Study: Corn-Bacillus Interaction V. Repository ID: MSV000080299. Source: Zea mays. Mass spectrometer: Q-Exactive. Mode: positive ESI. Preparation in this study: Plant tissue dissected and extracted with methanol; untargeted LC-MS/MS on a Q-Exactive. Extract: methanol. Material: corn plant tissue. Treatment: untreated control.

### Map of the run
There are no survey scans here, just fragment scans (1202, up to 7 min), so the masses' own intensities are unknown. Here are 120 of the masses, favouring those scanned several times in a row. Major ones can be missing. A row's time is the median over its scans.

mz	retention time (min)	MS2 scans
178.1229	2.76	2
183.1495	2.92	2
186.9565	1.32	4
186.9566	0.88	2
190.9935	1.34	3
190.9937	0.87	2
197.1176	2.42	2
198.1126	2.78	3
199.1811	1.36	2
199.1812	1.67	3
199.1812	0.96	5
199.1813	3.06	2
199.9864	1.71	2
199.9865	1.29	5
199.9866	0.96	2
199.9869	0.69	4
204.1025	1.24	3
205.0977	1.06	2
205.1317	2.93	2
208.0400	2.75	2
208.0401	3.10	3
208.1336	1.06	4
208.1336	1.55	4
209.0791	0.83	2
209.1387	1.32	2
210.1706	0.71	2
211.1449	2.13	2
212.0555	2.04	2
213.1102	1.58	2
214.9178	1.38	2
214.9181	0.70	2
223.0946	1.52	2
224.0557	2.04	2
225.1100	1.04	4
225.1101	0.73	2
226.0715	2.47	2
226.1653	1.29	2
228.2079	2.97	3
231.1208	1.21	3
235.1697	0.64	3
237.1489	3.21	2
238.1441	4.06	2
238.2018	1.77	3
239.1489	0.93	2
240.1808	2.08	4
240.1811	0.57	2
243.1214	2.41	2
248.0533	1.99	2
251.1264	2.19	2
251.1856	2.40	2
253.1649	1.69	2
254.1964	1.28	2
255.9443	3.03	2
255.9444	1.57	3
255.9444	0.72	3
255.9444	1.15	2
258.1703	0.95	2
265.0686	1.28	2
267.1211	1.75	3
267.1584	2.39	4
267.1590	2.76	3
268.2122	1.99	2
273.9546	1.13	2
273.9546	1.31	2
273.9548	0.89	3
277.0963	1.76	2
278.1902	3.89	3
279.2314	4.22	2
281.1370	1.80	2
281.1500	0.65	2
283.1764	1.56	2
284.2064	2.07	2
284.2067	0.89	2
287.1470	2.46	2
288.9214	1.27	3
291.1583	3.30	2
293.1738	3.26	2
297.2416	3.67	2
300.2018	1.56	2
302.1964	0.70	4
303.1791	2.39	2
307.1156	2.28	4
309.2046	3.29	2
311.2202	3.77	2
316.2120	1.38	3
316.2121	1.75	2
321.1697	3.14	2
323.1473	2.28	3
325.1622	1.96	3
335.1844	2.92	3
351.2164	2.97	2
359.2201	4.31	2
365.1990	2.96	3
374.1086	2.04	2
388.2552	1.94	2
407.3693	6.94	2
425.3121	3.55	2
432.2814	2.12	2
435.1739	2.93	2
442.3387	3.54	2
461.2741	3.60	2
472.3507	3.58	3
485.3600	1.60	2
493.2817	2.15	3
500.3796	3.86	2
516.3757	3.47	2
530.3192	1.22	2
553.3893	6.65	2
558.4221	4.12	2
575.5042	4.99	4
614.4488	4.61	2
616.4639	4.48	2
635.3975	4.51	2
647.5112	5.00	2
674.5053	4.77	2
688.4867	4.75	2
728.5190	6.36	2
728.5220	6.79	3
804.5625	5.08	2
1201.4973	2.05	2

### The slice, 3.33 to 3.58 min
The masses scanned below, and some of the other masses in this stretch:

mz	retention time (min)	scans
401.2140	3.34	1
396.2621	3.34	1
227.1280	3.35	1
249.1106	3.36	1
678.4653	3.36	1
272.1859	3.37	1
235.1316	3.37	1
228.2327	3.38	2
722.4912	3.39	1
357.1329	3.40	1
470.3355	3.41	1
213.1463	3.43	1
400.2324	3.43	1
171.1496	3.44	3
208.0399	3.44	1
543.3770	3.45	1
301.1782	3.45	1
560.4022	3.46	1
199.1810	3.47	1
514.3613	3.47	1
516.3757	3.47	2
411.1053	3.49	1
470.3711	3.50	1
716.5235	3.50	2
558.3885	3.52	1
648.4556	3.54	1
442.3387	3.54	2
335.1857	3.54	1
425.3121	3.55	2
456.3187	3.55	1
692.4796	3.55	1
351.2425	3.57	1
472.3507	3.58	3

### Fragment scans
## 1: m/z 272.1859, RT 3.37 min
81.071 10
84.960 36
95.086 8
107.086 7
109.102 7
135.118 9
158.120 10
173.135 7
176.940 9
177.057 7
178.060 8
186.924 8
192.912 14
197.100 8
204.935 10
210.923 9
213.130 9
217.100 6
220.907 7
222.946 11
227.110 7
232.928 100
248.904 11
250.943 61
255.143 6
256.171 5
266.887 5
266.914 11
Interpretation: Likely inorganic or metal-containing ion.

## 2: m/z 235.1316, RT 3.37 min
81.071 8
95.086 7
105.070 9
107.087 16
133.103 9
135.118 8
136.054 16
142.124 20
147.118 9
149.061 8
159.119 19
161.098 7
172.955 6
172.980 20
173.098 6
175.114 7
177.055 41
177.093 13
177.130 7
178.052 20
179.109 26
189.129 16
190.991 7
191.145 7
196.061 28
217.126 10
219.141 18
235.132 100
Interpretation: The ion is C14H19O3+. A better scan would help confirm this.

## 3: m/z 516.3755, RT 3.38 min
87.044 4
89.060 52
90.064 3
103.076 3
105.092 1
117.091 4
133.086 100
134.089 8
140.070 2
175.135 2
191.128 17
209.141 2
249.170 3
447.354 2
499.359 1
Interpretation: Ion formula probably C24H54NO10+. Class: Organooxygen compounds.
Peaks: 191.128 = C9H19O4+ | 133.086 = C6H13O3+ | 89.060 = C4H9O2+ | 87.044 = C4H7O2+
Possible structures for C24H50O10 [M+NH4]+ (probability): 0.15 CC(CO)OCC(C)OCC(C)OCC(C)OCC(C)OCC(C)OCCOCCOCCO (in silico) | 0.85 not listed

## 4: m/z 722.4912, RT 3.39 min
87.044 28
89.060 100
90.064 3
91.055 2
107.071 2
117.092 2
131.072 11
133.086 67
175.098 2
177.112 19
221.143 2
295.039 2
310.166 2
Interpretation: Small ions: 89.060 C4H9O2+, 87.044 C4H7O2+.

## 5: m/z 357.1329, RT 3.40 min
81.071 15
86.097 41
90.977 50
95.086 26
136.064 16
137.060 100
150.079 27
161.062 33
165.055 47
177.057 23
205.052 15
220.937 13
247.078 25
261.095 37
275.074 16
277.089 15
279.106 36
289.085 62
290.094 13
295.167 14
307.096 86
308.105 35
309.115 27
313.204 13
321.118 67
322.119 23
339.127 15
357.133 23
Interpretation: Small ions: 95.086 C7H11+, 86.097 C5H12N+, 81.071 C6H9+.

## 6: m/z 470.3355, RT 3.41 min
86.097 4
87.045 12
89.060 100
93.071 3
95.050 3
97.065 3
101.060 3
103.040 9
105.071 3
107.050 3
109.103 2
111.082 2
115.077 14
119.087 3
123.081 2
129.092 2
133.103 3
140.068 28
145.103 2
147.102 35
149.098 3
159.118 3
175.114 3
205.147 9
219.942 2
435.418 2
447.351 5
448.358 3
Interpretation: Small ions: 147.102 C7H15O3+, 89.060 C4H9O2+, 87.045 C4H7O2+.

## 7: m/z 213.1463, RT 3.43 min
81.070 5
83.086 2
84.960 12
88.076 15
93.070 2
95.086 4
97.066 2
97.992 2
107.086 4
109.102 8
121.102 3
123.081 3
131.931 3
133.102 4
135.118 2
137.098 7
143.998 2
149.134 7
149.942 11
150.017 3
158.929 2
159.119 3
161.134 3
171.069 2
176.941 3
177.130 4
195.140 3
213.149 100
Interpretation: Ion formula probably C12H21O3+.

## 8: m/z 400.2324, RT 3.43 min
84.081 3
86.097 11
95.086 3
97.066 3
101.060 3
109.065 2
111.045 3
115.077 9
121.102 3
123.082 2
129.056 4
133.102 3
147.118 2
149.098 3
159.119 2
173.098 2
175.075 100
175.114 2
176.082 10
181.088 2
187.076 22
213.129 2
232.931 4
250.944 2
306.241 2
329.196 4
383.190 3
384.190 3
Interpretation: Ion formula probably C20H34NO7+.
Peaks: 187.076 = C12H11O2+ | 175.075 = C11H11O2+

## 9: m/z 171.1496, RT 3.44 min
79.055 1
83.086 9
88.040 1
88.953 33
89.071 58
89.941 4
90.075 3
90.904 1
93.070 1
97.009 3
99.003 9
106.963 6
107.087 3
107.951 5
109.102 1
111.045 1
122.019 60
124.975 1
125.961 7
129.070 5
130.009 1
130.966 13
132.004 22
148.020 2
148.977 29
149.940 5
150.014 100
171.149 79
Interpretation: Ion formula probably C9H19N2O+. The call may need more than this one scan. Some main peaks are unassigned, so the spectrum may be mixed.

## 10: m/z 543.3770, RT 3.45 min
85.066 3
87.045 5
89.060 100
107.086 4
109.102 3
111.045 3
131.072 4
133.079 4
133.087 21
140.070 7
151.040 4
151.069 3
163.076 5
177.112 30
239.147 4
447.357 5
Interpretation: Ion C26H55O11+, likely [M+H]+ of C26H54O11; structure open. Class: Organooxygen compounds.
Peaks: 177.112 = C8H17O4+ | 163.076 = C10H11O2+ | 89.060 = C4H9O2+ | 87.045 = C4H7O2+
Possible structures for C26H54O11 [M+H]+ (probability): 0.41 CCCCCCOCCOCCOCCOCCOCCOCCOCCOCCOCCOCCO | 0.59 not listed

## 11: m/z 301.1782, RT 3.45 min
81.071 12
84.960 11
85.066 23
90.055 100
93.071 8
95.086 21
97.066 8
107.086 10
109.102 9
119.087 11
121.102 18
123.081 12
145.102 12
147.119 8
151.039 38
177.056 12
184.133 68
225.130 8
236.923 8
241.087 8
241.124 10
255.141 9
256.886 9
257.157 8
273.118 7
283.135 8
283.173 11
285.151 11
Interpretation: Ion formula probably C19H25O3+. Another ion of the same compound would help confirm this.

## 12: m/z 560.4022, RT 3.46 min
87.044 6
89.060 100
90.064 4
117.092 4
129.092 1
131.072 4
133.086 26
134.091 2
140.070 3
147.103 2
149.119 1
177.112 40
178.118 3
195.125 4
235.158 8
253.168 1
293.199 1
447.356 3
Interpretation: Comes out with scan 10, and the two masses fit one molecule, C26H54O11, as [M+H]+ there and [M+NH4]+ here. The ion is then C26H58NO11+.
Peaks: 177.112 = C8H17O4+ | 133.086 = C6H13O3+ | 89.060 = C4H9O2+ | 87.044 = C4H7O2+
Possible structures for C26H54O11 [M+NH4]+ (probability): 0.12 CC(CO)OCC(C)OCC(C)OCC(C)OCC(C)OCC(C)OCCOCCOCCOCCO (in silico) | 0.04 CC(O)COC(C)COC(C)COC(C)COC(C)COC(C)COCCOCCOCCOCCO (in silico) | 0.84 not listed

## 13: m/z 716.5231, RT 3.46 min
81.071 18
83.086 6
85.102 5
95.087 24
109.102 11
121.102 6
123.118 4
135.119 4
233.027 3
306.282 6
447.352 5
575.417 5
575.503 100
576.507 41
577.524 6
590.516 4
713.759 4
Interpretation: PE 34:2, C39H74NO8P, [M+H]+; phosphatidylethanolamine by its class-specific fragments. Sum composition; the individual chains are not resolved.
Peaks: 575.503 = C37H67O4+ | 109.102 = C8H13+ | 95.087 = C7H11+ | 85.102 = C6H13+ | 83.086 = C6H11+ | 81.071 = C6H9+

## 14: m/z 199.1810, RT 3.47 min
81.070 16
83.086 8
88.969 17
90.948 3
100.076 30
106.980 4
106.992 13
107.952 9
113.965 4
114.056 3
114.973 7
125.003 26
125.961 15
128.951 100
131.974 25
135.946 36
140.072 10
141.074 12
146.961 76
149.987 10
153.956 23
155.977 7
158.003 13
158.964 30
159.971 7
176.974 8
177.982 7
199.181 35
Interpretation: Ion formula probably C11H23N2O+. The call may need more than this one scan. Some main peaks are unassigned, so the spectrum may be mixed.

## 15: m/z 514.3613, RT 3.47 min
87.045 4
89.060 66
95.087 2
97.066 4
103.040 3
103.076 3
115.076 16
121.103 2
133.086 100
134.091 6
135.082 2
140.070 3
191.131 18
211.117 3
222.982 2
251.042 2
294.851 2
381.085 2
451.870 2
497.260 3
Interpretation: Small ions: 115.076 C6H11O2+, 89.060 C4H9O2+.

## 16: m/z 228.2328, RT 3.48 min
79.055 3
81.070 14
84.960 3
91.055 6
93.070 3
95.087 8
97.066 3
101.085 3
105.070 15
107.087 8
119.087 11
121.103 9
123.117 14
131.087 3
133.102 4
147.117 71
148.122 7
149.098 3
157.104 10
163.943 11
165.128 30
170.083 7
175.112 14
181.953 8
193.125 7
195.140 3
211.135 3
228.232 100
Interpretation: Ion formula probably C14H30NO+. A better scan would help confirm this.

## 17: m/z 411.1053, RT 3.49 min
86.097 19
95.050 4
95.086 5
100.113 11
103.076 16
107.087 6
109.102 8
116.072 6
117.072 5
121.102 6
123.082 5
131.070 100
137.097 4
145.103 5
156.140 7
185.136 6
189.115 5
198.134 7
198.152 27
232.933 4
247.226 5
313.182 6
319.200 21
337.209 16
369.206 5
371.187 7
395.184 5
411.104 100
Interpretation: Small ions: 109.102 C8H13+, 100.113 C6H14N+, 86.097 C5H12N+.

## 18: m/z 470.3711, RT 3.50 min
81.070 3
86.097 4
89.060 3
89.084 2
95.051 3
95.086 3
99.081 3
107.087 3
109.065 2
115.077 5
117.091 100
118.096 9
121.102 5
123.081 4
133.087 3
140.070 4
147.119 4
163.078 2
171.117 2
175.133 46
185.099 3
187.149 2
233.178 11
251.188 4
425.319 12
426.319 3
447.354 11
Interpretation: Ion C23H52NO8+, likely [M+NH4]+ of C23H48O8; structure open. A better scan would help confirm this.
Peaks: 233.178 = C15H23NO+• | 175.133 = C9H19O3+ | 117.091 = C6H13O2+
Possible structures for C23H48O8 [M+NH4]+ (probability): 0.26 CCOCC(C)OCC(C)OCC(C)OCC(C)OCC(C)OCC(C)OCC(C)O | 0.07 CCOC(C)COC(C)COC(C)COC(C)COC(C)COC(C)COC(C)CO | 0.03 COCC(C)OCC(C)OCC(C)OCC(C)OCC(C)OCC(C)OCC(C)OC | 0.64 not listed

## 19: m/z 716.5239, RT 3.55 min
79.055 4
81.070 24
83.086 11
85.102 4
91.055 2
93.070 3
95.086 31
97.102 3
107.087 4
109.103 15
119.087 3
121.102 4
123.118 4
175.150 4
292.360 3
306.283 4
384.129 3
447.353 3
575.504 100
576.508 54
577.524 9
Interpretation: Lipid: PE 34:2 (C39H74NO8P, [M+H]+). Only the total of carbons and double bonds is known.
Peaks: 575.504 = C37H67O4+ | 121.102 = C9H13+ | 95.086 = C7H11+ | 83.086 = C6H11+ | 81.070 = C6H9+

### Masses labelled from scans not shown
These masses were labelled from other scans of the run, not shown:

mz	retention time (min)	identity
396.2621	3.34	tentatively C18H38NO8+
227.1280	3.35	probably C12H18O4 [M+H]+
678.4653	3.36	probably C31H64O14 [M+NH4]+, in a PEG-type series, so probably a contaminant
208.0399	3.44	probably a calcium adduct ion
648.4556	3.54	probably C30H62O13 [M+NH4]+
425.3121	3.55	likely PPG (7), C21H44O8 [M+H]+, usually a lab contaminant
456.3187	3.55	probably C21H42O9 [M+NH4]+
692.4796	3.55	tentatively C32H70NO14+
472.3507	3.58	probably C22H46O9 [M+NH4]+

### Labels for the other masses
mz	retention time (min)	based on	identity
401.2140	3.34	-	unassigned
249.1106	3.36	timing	probably [M+Na]+ of the molecule that gives 227.1280 (C12H18O4)
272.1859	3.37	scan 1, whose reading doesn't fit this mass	unassigned
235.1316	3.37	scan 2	probably C14H19O3+
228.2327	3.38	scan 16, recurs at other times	tentatively C14H30NO+ (perhaps background, or a peak's tail)
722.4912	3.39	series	likely an ethoxylated polymer, in a series 44.026 Da apart in neutral mass
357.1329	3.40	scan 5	unassigned
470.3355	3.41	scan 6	unassigned
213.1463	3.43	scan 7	tentatively C12H21O3+
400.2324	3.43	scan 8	tentatively C20H34NO7+
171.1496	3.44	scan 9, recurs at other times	tentatively C9H19N2O+ (the spectrum may be mixed) (perhaps background, or a peak's tail)
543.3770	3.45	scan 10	probably C26H54O11 [M+H]+
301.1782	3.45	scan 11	tentatively C19H25O3+
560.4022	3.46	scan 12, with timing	probably [M+NH4]+ of the molecule that gives 543.3770 (C26H54O11)
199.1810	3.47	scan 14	tentatively C11H23N2O+ (the spectrum may be mixed)
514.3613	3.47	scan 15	unassigned
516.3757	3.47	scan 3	tentatively C24H54NO10+
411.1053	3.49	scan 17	unassigned
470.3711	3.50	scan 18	probably C23H48O8 [M+NH4]+
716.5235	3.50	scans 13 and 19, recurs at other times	PE 34:2, C39H74NO8P [M+H]+ (perhaps background, or a peak's tail)
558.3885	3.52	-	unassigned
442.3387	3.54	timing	probably [M+NH4]+ of the molecule that gives 425.3121 (likely PPG (7)), usually a lab contaminant
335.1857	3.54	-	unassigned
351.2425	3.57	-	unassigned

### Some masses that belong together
- At 3.35 min, 2 masses probably come from one molecule, C12H18O4: 227.1280 [M+H]+ and 249.1106 [M+Na]+.
- At 3.45 min, 2 masses probably come from one molecule, C26H54O11: 543.3770 [M+H]+ and 560.4022 [M+NH4]+.
- At 3.55 min, 2 masses probably come from one molecule, likely PPG (7) (C21H44O8), usually a lab contaminant: 425.3121 [M+H]+ and 442.3387 [M+NH4]+.